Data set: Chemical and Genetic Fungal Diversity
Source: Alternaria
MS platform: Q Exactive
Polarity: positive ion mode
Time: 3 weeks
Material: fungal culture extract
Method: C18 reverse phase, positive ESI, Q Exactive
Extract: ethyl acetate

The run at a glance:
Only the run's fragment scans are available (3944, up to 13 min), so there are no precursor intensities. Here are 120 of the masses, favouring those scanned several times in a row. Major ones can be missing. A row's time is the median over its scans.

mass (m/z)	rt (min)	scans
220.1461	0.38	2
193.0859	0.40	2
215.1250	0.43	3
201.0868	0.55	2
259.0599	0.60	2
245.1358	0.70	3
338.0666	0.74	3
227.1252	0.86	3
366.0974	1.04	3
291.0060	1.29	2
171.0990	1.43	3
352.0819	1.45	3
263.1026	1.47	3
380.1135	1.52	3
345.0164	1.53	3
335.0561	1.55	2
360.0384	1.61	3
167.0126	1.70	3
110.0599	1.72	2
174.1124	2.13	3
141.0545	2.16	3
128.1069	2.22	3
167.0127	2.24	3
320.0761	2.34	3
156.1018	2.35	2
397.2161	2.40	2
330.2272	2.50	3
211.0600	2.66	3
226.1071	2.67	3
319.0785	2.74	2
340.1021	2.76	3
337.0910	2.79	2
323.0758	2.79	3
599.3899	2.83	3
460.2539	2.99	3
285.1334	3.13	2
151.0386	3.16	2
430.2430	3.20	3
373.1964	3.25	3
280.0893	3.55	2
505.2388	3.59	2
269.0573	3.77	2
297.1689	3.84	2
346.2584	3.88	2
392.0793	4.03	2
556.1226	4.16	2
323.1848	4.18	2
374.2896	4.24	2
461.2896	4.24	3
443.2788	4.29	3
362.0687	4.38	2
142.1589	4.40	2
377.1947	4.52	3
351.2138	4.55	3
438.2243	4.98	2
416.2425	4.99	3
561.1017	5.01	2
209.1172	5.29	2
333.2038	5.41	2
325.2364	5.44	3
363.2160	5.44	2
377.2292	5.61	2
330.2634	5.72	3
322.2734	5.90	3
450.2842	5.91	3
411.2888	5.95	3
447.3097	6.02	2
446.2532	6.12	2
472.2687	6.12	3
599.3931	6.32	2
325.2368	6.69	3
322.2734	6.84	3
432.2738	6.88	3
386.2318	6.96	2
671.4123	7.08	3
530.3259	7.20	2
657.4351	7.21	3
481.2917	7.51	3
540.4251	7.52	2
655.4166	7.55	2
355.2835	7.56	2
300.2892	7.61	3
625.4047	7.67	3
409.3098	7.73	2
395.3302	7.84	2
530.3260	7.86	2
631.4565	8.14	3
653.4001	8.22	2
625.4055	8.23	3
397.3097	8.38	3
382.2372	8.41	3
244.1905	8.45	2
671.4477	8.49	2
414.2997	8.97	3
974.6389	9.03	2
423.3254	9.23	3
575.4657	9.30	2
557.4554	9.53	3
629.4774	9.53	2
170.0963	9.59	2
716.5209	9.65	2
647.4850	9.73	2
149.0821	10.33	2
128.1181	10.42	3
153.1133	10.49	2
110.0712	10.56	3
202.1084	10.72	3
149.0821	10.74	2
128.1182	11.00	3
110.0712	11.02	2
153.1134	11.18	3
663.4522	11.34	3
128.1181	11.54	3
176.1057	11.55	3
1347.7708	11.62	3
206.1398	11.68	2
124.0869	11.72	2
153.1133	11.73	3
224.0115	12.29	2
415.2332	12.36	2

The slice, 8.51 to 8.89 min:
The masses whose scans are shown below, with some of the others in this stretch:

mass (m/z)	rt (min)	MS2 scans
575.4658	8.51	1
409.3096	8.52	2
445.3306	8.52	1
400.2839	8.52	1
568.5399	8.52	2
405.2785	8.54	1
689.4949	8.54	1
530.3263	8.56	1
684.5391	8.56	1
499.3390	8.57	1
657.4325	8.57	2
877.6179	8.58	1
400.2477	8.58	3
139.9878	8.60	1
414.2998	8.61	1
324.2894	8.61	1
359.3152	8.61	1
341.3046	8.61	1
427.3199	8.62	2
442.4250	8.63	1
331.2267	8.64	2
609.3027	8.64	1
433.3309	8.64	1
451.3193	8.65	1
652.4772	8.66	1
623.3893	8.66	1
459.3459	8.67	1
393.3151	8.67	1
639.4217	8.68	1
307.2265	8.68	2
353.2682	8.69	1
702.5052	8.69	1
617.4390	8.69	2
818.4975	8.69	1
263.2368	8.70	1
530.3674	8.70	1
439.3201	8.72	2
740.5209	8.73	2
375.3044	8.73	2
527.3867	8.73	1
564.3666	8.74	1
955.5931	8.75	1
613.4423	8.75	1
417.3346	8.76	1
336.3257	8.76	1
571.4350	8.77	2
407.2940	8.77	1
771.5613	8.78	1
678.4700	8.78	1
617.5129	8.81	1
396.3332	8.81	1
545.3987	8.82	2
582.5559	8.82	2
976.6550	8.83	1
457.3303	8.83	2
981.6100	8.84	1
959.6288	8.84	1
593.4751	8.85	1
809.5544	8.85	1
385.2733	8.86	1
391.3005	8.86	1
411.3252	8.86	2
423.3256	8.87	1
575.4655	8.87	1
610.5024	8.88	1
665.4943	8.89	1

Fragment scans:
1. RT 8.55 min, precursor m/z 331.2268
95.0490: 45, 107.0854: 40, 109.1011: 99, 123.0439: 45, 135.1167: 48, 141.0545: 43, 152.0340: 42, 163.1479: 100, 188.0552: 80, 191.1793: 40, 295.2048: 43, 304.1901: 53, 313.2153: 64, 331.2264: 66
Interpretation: The ion is C21H31O3+. Confidence 0.97.
Fragment ions: m/z 331.2264 precursor; m/z 313.2153 C21H29O2+ loss of H2O; m/z 295.2048 C21H27O+ loss of 2 H2O; m/z 191.1793 C14H23+; m/z 163.1479 C12H19+; m/z 141.0545 C7H9O3+; m/z 135.1167 C10H15+; m/z 123.0439 C7H7O2+; m/z 109.1011 C8H13+; m/z 107.0854 C8H11+; m/z 95.0490 C6H7O+

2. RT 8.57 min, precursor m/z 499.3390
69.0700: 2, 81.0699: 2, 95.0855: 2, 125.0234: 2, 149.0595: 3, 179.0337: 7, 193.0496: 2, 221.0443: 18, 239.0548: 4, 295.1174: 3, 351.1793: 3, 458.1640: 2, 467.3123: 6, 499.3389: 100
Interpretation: Best ion formula, uncertain: C29H48NaO5+.

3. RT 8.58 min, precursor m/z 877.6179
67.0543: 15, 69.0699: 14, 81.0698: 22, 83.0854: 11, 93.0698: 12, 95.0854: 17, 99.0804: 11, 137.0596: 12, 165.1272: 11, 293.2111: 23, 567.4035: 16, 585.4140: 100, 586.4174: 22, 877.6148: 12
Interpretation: Fragments with one fitting formula: 165.1272 C11H17O+, 137.0596 C8H9O2+, 99.0804 C6H11O+, 95.0854 C7H11+, 93.0698 C7H9+, 83.0854 C6H11+, 81.0698 C6H9+, 69.0699 C5H9+, 67.0543 C5H7+. No formula scored well. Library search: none.

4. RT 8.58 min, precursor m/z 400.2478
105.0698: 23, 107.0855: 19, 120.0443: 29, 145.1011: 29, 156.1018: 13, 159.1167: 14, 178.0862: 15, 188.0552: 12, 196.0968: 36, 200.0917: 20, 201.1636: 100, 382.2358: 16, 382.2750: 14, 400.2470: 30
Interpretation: [M+H]+ of C24H33NO4. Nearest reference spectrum Altersetin, CC=CC=CC1C=CC2CC(C)CCC2C1(C)C(O)=C1C(=O)C(C(C)O)N=C1O; the fit is partial, so an isomer is as likely. Could also be CC=CC=CC1C=CC2CC(C)CCC2C1(C)C(=O)c1c(O)[nH]c(C(C)O)c1O. (Pyrrolines).
Fragment ions: m/z 400.2470 precursor; m/z 201.1636 C15H21+; m/z 196.0968 C10H14NO3+; m/z 178.0862 C10H12NO2+; m/z 159.1167 C12H15+; m/z 145.1011 C11H13+; m/z 107.0855 C8H11+; m/z 105.0698 C8H9+

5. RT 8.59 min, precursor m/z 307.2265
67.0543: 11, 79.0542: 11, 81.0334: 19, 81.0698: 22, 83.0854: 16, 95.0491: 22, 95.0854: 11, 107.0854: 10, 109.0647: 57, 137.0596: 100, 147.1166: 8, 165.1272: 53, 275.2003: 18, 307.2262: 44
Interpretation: The ion is C19H31O3+. Confidence 1.00.
Fragment ions: m/z 307.2262 precursor; m/z 275.2003 C18H27O2+ loss of CH4O; m/z 165.1272 C11H17O+; m/z 147.1166 C11H15+; m/z 137.0596 C8H9O2+; m/z 109.0647 C7H9O+; m/z 107.0854 C8H11+; m/z 95.0854 C7H11+; m/z 95.0491 C6H7O+; m/z 83.0854 C6H11+; m/z 81.0698 C6H9+; m/z 81.0334 C5H5O+; m/z 79.0542 C6H7+; m/z 67.0543 C5H7+

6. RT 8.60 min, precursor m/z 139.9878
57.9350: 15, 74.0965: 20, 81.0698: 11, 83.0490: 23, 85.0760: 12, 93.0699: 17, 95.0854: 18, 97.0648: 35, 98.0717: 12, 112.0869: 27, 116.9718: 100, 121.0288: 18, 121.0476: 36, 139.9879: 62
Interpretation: No formula scored well. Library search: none.

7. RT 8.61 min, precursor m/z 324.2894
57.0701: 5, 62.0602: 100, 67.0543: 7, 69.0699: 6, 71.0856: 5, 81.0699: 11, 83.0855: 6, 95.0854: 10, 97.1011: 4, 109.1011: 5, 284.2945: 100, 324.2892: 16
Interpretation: Level 3: NAE 18:2 | C20H37NO2 | [M+H]+. Double-bond position and branching are not determined.
Fragment ions: m/z 324.2892 precursor; m/z 109.1011 C8H13+; m/z 97.1011 C7H13+; m/z 95.0854 C7H11+; m/z 83.0855 C6H11+; m/z 81.0699 C6H9+; m/z 71.0856 C5H11+; m/z 69.0699 C5H9+; m/z 67.0543 C5H7+; m/z 62.0602 C2H8NO+; m/z 57.0701 C4H9+

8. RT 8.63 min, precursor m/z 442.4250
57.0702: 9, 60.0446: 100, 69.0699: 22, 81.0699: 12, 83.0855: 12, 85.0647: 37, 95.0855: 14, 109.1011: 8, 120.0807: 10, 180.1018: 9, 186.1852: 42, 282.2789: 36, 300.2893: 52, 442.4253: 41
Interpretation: Tentatively the lipid Cer 27:0;O2 (C27H55NO3, [M+H]+). Confidence 0.50.
Fragment ions: m/z 442.4253 precursor; m/z 300.2893 C18H38NO2+; m/z 282.2789 C18H36NO+; m/z 186.1852 C11H24NO+; m/z 120.0807 C8H10N+; m/z 109.1011 C8H13+; m/z 95.0855 C7H11+; m/z 85.0647 C5H9O+; m/z 83.0855 C6H11+; m/z 81.0699 C6H9+; m/z 69.0699 C5H9+; m/z 60.0446 C2H6NO+; m/z 57.0702 C4H9+

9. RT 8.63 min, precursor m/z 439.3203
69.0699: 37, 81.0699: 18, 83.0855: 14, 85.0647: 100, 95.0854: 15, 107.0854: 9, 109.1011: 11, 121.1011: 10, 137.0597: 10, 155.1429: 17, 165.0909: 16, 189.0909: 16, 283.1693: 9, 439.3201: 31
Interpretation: The ion is C29H43O3+. Confidence 0.98.
Fragment ions: m/z 439.3201 precursor; m/z 283.1693 C19H23O2+; m/z 189.0909 C12H13O2+; m/z 165.0909 C10H13O2+; m/z 155.1429 C10H19O+; m/z 137.0597 C8H9O2+; m/z 109.1011 C8H13+; m/z 107.0854 C8H11+; m/z 95.0854 C7H11+; m/z 85.0647 C5H9O+; m/z 83.0855 C6H11+; m/z 81.0699 C6H9+; m/z 69.0699 C5H9+

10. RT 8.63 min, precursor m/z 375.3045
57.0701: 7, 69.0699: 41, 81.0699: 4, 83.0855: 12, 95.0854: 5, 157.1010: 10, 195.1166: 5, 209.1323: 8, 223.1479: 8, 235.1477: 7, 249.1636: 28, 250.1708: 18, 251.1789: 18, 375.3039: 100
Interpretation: The ion is C28H39+. Confidence 1.00.
Fragment ions: m/z 375.3039 precursor; m/z 251.1789 C19H23+; m/z 250.1708 C19H22+•; m/z 249.1636 C19H21+; m/z 235.1477 C18H19+; m/z 223.1479 C17H19+; m/z 209.1323 C16H17+; m/z 195.1166 C15H15+; m/z 157.1010 C12H13+; m/z 95.0854 C7H11+; m/z 83.0855 C6H11+; m/z 81.0699 C6H9+; m/z 69.0699 C5H9+; m/z 57.0701 C4H9+

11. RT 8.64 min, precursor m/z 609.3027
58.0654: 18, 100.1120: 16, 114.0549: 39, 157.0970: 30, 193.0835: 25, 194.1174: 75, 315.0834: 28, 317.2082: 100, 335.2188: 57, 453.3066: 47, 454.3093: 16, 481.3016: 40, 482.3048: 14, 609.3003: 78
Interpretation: Fragments with one fitting formula: 157.0970 C7H13N2O2+, 114.0549 C5H8NO2+, 100.1120 C6H14N+, 58.0654 C3H8N+. No formula scored well. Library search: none.

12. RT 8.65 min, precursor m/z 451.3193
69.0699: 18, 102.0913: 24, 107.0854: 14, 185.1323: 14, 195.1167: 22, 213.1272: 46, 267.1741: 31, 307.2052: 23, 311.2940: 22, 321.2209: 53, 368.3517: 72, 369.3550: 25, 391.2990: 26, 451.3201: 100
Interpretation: Best ion formula, uncertain: C30H43O3+. Confidence 0.73.
Fragment ions: m/z 451.3201 precursor; m/z 391.2990 C28H39O+ loss of C2H4O2; m/z 321.2209 C23H29O+; m/z 307.2052 C22H27O+; m/z 267.1741 C19H23O+; m/z 213.1272 C15H17O+; m/z 195.1167 C15H15+; m/z 185.1323 C14H17+; m/z 107.0854 C8H11+; m/z 69.0699 C5H9+

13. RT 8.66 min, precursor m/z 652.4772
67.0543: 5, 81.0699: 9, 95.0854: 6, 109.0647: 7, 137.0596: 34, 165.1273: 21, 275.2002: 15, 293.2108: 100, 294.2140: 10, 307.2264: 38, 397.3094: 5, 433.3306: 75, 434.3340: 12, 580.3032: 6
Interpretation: Likely formula C37H62O8 ([M+NH4]+, ion C37H66NO8+). Another ion of the same compound would help confirm this. Confidence 0.91.
Fragment ions: m/z 433.3306 C27H45O4+; m/z 307.2264 C19H31O3+; m/z 293.2108 C18H29O3+; m/z 275.2002 C18H27O2+; m/z 165.1273 C11H17O+; m/z 137.0596 C8H9O2+; m/z 109.0647 C7H9O+; m/z 95.0854 C7H11+; m/z 81.0699 C6H9+; m/z 67.0543 C5H7+

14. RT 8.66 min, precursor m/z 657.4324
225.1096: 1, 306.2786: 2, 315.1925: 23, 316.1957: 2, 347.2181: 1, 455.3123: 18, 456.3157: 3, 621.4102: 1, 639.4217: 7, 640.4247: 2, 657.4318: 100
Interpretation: Likely formula C37H62O8 ([M+Na]+, ion C37H62NaO8+). Confidence 0.96.
Fragment ions: m/z 657.4318 precursor; m/z 639.4217 C37H60NaO7+ loss of H2O; m/z 455.3123 C27H44NaO4+; m/z 347.2181 C19H32NaO4+; m/z 315.1925 C18H28NaO3+; m/z 225.1096 C10H18NaO4+

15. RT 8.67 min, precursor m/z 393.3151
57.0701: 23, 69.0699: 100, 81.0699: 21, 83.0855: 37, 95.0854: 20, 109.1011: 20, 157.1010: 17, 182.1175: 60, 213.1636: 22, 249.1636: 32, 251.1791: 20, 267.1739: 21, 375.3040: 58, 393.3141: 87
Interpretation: The ion is C28H41O+. Confidence 0.96. Class: Steroids and steroid derivatives.
Fragment ions: m/z 393.3141 precursor; m/z 375.3040 C28H39+ loss of H2O; m/z 267.1739 C19H23O+; m/z 251.1791 C19H23+; m/z 249.1636 C19H21+; m/z 213.1636 C16H21+; m/z 157.1010 C12H13+; m/z 109.1011 C8H13+; m/z 95.0854 C7H11+; m/z 83.0855 C6H11+; m/z 81.0699 C6H9+; m/z 69.0699 C5H9+; m/z 57.0701 C4H9+

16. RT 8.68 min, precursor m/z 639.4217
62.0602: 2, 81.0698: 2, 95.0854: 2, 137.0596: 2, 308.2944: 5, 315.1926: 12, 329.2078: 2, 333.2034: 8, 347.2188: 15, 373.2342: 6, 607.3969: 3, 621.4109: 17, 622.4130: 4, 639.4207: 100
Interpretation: Likely formula C37H60O7 ([M+Na]+, ion C37H60NaO7+). Confidence 0.91.
Fragment ions: m/z 639.4207 precursor; m/z 621.4109 C37H58NaO6+ loss of H2O; m/z 607.3969 C36H56NaO6+ loss of CH4O; m/z 373.2342 C21H34NaO4+; m/z 347.2188 C19H32NaO4+; m/z 333.2034 C18H30NaO4+; m/z 329.2078 C19H30NaO3+; m/z 315.1926 C18H28NaO3+; m/z 137.0596 C8H9O2+; m/z 95.0854 C7H11+; m/z 81.0698 C6H9+

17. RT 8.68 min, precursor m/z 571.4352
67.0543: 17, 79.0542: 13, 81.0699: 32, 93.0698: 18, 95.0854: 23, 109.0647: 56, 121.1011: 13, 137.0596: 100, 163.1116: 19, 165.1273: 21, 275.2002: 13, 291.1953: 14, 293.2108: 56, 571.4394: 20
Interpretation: The ion is C36H59O5+. Confidence 0.92.
Fragment ions: m/z 571.4394 precursor; m/z 293.2108 C18H29O3+; m/z 291.1953 C18H27O3+; m/z 275.2002 C18H27O2+; m/z 165.1273 C11H17O+; m/z 163.1116 C11H15O+; m/z 137.0596 C8H9O2+; m/z 109.0647 C7H9O+; m/z 95.0854 C7H11+; m/z 93.0698 C7H9+; m/z 81.0699 C6H9+; m/z 79.0542 C6H7+; m/z 67.0543 C5H7+

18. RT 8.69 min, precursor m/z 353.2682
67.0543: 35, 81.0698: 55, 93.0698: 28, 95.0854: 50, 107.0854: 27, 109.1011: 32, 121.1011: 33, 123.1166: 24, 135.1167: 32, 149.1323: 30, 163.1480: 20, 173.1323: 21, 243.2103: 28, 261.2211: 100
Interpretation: Lipid MG 18:3 (C21H36O4, [M+H]+); chains and positions are not fixed. Confidence 0.93.
Fragment ions: m/z 261.2211 C18H29O+ loss of C3H8O3; m/z 243.2103 C18H27+; m/z 173.1323 C13H17+; m/z 163.1480 C12H19+; m/z 149.1323 C11H17+; m/z 135.1167 C10H15+; m/z 123.1166 C9H15+; m/z 109.1011 C8H13+; m/z 107.0854 C8H11+; m/z 95.0854 C7H11+; m/z 93.0698 C7H9+; m/z 81.0698 C6H9+; m/z 67.0543 C5H7+

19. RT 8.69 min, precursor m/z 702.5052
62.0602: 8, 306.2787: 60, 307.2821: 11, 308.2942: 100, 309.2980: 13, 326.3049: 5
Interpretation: Best ion formula, uncertain: C38H73NO8P+. Confidence 0.71.
Chance of each structure for C38H72NO8P [M+H]+: CCCCCC=CCC=CCCCCCCCC(=O)NCCOP(=O)(O)OCC(O)COC(=O)CCCCCCCCCCCCCC, p=38%; CCCCCC=CCC=CCCCCCCCC(=O)NCCOP(=O)(O)OCC(COCCCCCCCCCCC(C)C)OC(C)=O, p=12%; other, p=50%
Fragment ions: m/z 326.3049 C20H40NO2+; m/z 308.2942 C20H38NO+; m/z 306.2787 C20H36NO+; m/z 62.0602 C2H8NO+

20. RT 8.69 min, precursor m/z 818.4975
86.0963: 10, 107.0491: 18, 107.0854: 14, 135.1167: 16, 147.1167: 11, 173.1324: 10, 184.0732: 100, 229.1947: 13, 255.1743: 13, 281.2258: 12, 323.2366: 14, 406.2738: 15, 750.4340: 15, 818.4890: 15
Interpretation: Losses from the precursor: C5H8 to 750.4340. Fragments with one fitting formula: 173.1324 C13H17+, 147.1167 C11H15+, 135.1167 C10H15+, 107.0854 C8H11+, 107.0491 C7H7O+, 86.0963 C5H12N+. No formula scored well. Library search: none.

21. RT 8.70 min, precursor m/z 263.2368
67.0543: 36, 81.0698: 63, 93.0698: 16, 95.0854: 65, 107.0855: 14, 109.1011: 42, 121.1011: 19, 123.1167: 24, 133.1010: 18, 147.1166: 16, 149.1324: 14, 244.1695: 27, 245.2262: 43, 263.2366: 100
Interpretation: The ion is C18H31O+. Confidence 1.00. Class: Fatty Acyls. Possibly formed in the source.
Fragment ions: m/z 263.2366 precursor; m/z 245.2262 C18H29+ loss of H2O; m/z 149.1324 C11H17+; m/z 147.1166 C11H15+; m/z 133.1010 C10H13+; m/z 123.1167 C9H15+; m/z 109.1011 C8H13+; m/z 107.0855 C8H11+; m/z 95.0854 C7H11+; m/z 93.0698 C7H9+; m/z 81.0698 C6H9+; m/z 67.0543 C5H7+

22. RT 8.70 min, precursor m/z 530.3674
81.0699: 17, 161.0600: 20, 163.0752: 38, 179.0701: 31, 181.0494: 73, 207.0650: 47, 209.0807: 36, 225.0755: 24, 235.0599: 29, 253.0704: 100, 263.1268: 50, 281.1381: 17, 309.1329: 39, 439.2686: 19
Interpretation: Likely formula C28H48O8 ([M+NH4]+, ion C28H52NO8+). Confidence 0.85.
Fragment ions: m/z 281.1381 C15H21O5+; m/z 263.1268 C15H19O4+; m/z 253.0704 C12H13O6+; m/z 235.0599 C12H11O5+; m/z 225.0755 C11H13O5+; m/z 209.0807 C11H13O4+; m/z 207.0650 C11H11O4+; m/z 181.0494 C9H9O4+; m/z 179.0701 C10H11O3+; m/z 163.0752 C10H11O2+; m/z 161.0600 C10H9O2+; m/z 81.0699 C6H9+

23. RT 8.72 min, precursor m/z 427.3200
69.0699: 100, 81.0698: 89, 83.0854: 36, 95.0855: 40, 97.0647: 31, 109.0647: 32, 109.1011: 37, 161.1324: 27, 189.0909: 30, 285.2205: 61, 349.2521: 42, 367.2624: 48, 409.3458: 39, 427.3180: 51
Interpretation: The ion is C28H43O3+. Confidence 1.00.
Fragment ions: m/z 427.3180 precursor; m/z 367.2624 C25H35O2+ loss of C3H8O; m/z 349.2521 C25H33O+; m/z 285.2205 C20H29O+; m/z 189.0909 C12H13O2+; m/z 161.1324 C12H17+; m/z 109.1011 C8H13+; m/z 109.0647 C7H9O+; m/z 97.0647 C6H9O+; m/z 95.0855 C7H11+; m/z 83.0854 C6H11+; m/z 81.0698 C6H9+; m/z 69.0699 C5H9+

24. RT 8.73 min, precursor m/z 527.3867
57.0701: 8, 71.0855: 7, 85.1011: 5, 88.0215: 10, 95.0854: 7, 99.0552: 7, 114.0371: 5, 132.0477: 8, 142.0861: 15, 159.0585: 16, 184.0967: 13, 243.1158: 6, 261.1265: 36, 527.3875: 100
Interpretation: Best ion formula, uncertain: C29H55N2O4S+. Confidence 0.59.
Fragment ions: m/z 527.3875 precursor; m/z 184.0967 C9H14NO3+; m/z 159.0585 C6H11N2OS+; m/z 142.0861 C7H12NO2+; m/z 132.0477 C5H10NOS+; m/z 114.0371 C5H8NS+; m/z 99.0552 C4H7N2O+; m/z 95.0854 C7H11+; m/z 88.0215 C3H6NS+; m/z 85.1011 C6H13+; m/z 71.0855 C5H11+; m/z 57.0701 C4H9+

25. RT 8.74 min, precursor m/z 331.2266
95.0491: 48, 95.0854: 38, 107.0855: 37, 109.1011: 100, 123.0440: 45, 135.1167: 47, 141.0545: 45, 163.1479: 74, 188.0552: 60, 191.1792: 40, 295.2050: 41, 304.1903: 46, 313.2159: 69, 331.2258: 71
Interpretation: The ion is C21H31O3+. Confidence 0.97.
Fragment ions: m/z 331.2258 precursor; m/z 313.2159 C21H29O2+ loss of H2O; m/z 295.2050 C21H27O+ loss of 2 H2O; m/z 191.1792 C14H23+; m/z 163.1479 C12H19+; m/z 141.0545 C7H9O3+; m/z 135.1167 C10H15+; m/z 123.0440 C7H7O2+; m/z 109.1011 C8H13+; m/z 107.0855 C8H11+; m/z 95.0854 C7H11+; m/z 95.0491 C6H7O+

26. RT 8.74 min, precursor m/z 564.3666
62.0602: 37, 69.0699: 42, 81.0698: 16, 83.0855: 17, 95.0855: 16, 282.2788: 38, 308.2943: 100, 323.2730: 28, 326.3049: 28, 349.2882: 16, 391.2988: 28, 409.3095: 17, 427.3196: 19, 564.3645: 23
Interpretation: Formula candidates: C35H50NO5+, score 0.86. Under C35H50NO5+: assigned ions: 427.3196 C28H43O3+, 409.3095 C28H41O2+, 391.2988 C28H39O+, 349.2882 C26H37+, 326.3049 C20H40NO2+, 323.2730 C24H35+, 308.2943 C20H38NO+, 282.2788 C18H36NO+, 95.0855 C7H11+, 83.0855 C6H11+, 81.0698 C6H9+, 69.0699 C5H9+, 62.0602 C2H8NO+. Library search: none.

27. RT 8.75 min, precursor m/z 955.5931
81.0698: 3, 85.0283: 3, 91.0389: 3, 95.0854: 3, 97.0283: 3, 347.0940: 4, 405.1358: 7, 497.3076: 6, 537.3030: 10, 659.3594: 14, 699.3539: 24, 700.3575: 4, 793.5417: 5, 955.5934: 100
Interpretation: Losses from the precursor: C6H10O5 to 793.5417. Fragments with one fitting formula: 97.0283 C5H5O2+, 95.0854 C7H11+, 91.0389 C3H7O3+, 85.0283 C4H5O2+, 81.0698 C6H9+. No formula scored well. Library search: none.

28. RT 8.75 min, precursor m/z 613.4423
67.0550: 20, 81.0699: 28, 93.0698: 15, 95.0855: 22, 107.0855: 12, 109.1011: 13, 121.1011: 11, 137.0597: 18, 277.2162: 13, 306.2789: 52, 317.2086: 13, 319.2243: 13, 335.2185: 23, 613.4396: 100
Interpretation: Best ion formula, uncertain: C33H61N2O8+. This scan alone may not settle the call. Confidence 0.78.
Fragment ions: m/z 613.4396 precursor; m/z 335.2185 C15H31N2O6+; m/z 306.2789 C20H36NO+; m/z 277.2162 C18H29O2+; m/z 137.0597 C8H9O2+; m/z 109.1011 C8H13+; m/z 107.0855 C8H11+; m/z 95.0855 C7H11+; m/z 93.0698 C7H9+; m/z 81.0699 C6H9+; m/z 67.0550 C5H7+

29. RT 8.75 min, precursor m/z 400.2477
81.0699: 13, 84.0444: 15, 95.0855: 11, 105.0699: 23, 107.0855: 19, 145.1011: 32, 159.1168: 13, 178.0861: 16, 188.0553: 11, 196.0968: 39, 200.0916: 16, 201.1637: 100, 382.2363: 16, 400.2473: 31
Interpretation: Level 3: C24H33NO4 | [M+H]+ | Altersetin or isomer | CC=CC=CC1C=CC2CC(C)CCC2C1(C)C(O)=C1C(=O)C(C(C)O)N=C1O Could also be CC=CC=CC1C=CC2CC(C)CCC2C1(C)C(=O)c1c(O)[nH]c(C(C)O)c1O. Belongs to Organoheterocyclic compounds / Pyrrolines.
Fragment ions: m/z 400.2473 precursor; m/z 382.2363 C24H32NO3+ loss of H2O; m/z 201.1637 C15H21+; m/z 196.0968 C10H14NO3+; m/z 178.0861 C10H12NO2+; m/z 159.1168 C12H15+; m/z 145.1011 C11H13+; m/z 107.0855 C8H11+; m/z 105.0699 C8H9+; m/z 95.0855 C7H11+; m/z 84.0444 C4H6NO+; m/z 81.0699 C6H9+

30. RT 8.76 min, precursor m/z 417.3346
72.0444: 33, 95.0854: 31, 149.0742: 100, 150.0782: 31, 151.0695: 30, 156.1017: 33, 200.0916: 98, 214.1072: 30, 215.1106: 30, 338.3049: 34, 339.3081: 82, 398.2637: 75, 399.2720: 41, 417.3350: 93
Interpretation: Fragments with one fitting formula: 156.1017 C8H14NO2+, 95.0854 C7H11+, 72.0444 C3H6NO+. No formula scored well. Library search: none.

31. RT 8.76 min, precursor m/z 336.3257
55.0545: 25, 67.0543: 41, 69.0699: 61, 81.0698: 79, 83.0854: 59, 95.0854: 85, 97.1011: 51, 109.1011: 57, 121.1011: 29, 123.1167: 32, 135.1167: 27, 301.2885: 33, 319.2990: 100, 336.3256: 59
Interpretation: Tentatively the lipid FA 22:2 amide (C22H41NO, [M+H]+). Confidence 0.92.
Fragment ions: m/z 336.3256 precursor; m/z 319.2990 C22H39O+ loss of NH3; m/z 301.2885 C22H37+ loss of H2O + NH3; m/z 135.1167 C10H15+; m/z 123.1167 C9H15+; m/z 109.1011 C8H13+; m/z 97.1011 C7H13+; m/z 95.0854 C7H11+; m/z 83.0854 C6H11+; m/z 81.0698 C6H9+; m/z 69.0699 C5H9+; m/z 67.0543 C5H7+; m/z 55.0545 C4H7+

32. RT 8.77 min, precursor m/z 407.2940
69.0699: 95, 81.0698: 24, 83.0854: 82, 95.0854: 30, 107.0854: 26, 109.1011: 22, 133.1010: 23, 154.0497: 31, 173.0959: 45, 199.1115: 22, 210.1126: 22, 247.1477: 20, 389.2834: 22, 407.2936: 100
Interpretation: Best ion formula, uncertain: C28H39O2+. This scan alone may not settle the call. Confidence 0.86.
Fragment ions: m/z 407.2936 precursor; m/z 389.2834 C28H37O+ loss of H2O; m/z 247.1477 C19H19+; m/z 199.1115 C14H15O+; m/z 173.0959 C12H13O+; m/z 133.1010 C10H13+; m/z 109.1011 C8H13+; m/z 107.0854 C8H11+; m/z 95.0854 C7H11+; m/z 83.0854 C6H11+; m/z 81.0698 C6H9+; m/z 69.0699 C5H9+

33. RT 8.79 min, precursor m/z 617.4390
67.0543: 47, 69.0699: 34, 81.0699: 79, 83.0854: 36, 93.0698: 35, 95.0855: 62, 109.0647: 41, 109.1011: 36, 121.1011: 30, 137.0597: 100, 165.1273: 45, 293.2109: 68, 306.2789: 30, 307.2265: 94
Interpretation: Likely formula C37H60O7 ([M+H]+, ion C37H61O7+). Confidence 0.78.
Fragment ions: m/z 307.2265 C19H31O3+; m/z 293.2109 C18H29O3+; m/z 165.1273 C11H17O+; m/z 137.0597 C8H9O2+; m/z 109.1011 C8H13+; m/z 109.0647 C7H9O+; m/z 95.0855 C7H11+; m/z 93.0698 C7H9+; m/z 83.0854 C6H11+; m/z 81.0699 C6H9+; m/z 69.0699 C5H9+; m/z 67.0543 C5H7+

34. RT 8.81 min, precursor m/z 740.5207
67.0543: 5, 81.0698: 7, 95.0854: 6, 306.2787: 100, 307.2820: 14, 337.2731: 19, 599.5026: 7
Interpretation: Likely formula C41H74NO8P ([M+H]+, ion C41H75NO8P+). Confidence 0.98. Class: Glycerophospholipids.
Fragment ions: m/z 599.5026 C39H67O4+; m/z 337.2731 C21H37O3+; m/z 306.2787 C20H36NO+; m/z 95.0854 C7H11+; m/z 81.0698 C6H9+; m/z 67.0543 C5H7+

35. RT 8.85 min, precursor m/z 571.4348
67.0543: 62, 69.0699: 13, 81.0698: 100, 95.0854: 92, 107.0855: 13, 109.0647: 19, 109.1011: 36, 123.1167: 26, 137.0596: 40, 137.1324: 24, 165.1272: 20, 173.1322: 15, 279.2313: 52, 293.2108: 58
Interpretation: Best ion formula, uncertain: C36H59O5+. Confidence 0.77.
Fragment ions: m/z 293.2108 C18H29O3+; m/z 279.2313 C18H31O2+; m/z 173.1322 C13H17+; m/z 165.1272 C11H17O+; m/z 137.1324 C10H17+; m/z 137.0596 C8H9O2+; m/z 123.1167 C9H15+; m/z 109.1011 C8H13+; m/z 109.0647 C7H9O+; m/z 107.0855 C8H11+; m/z 95.0854 C7H11+; m/z 81.0698 C6H9+; m/z 69.0699 C5H9+; m/z 67.0543 C5H7+

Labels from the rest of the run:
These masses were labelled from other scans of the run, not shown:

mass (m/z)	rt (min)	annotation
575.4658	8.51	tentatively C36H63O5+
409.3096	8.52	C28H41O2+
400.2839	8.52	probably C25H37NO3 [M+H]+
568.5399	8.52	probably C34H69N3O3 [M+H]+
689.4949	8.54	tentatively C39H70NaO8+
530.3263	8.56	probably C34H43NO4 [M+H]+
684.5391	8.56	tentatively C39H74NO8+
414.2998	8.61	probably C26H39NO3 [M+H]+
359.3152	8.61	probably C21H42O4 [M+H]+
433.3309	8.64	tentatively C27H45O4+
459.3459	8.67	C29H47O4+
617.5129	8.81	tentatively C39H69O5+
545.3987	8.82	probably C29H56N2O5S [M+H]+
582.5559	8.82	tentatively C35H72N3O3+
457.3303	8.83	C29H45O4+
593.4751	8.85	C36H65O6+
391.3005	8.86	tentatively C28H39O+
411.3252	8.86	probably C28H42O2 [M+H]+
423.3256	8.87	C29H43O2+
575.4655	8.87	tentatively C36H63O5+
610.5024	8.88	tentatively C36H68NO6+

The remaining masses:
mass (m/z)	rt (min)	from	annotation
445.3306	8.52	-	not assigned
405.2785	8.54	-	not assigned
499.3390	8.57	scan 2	tentatively C29H48NaO5+
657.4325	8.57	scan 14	probably C37H62O8 [M+Na]+
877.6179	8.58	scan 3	not assigned
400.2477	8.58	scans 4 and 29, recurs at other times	tentatively Altersetin or an isomer, C24H33NO4 [M+H]+ (perhaps background, or a peak's tail)
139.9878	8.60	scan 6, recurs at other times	not assigned (perhaps background, or a peak's tail)
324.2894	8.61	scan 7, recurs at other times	NAE 18:2, C20H37NO2 [M+H]+ (perhaps background, or a peak's tail)
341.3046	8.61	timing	probably [M+H-H2O]+ of the molecule that gives 359.3152 (C21H42O4)
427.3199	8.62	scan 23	C28H43O3+
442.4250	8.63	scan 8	tentatively Cer 27:0;O2, C27H55NO3 [M+H]+
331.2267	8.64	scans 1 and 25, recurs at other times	C21H31O3+ (perhaps background, or a peak's tail)
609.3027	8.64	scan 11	not assigned
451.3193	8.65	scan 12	tentatively C30H43O3+
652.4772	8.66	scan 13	probably C37H62O8 [M+NH4]+
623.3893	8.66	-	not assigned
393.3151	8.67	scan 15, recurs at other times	C28H41O+ (perhaps background, or a peak's tail)
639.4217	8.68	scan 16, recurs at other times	probably C37H60O7 [M+Na]+ (perhaps background, or a peak's tail)
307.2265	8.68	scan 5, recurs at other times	C19H31O3+ (perhaps background, or a peak's tail)
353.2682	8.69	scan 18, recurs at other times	MG 18:3, C21H36O4 [M+H]+ (perhaps background, or a peak's tail)
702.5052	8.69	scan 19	tentatively C38H73NO8P+
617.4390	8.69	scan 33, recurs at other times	probably C37H60O7 [M+H]+ (perhaps background, or a peak's tail)
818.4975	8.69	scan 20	not assigned
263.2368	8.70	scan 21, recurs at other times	C18H31O+ (perhaps background, or a peak's tail)
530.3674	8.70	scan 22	probably C28H48O8 [M+NH4]+
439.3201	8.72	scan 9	C29H43O3+
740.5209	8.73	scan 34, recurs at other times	probably C41H74NO8P [M+H]+ (perhaps background, or a peak's tail)
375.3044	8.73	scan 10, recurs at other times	C28H39+ (perhaps background, or a peak's tail)
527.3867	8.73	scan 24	tentatively C29H55N2O4S+
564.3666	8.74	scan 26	not assigned
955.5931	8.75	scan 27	not assigned
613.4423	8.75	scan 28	tentatively C33H61N2O8+
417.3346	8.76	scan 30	not assigned
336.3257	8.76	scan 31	tentatively FA 22:2 amide, C22H41NO [M+H]+, usually a lab contaminant
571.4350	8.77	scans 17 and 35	C36H59O5+
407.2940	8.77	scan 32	tentatively C28H39O2+
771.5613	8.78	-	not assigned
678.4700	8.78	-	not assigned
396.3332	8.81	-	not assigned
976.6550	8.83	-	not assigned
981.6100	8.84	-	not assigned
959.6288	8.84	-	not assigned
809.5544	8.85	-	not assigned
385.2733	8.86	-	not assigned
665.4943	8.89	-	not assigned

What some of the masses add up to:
- At 8.61 min, 2 masses probably come from one molecule, C21H42O4: 359.3152 [M+H]+ and 341.3046 [M+H-H2O]+.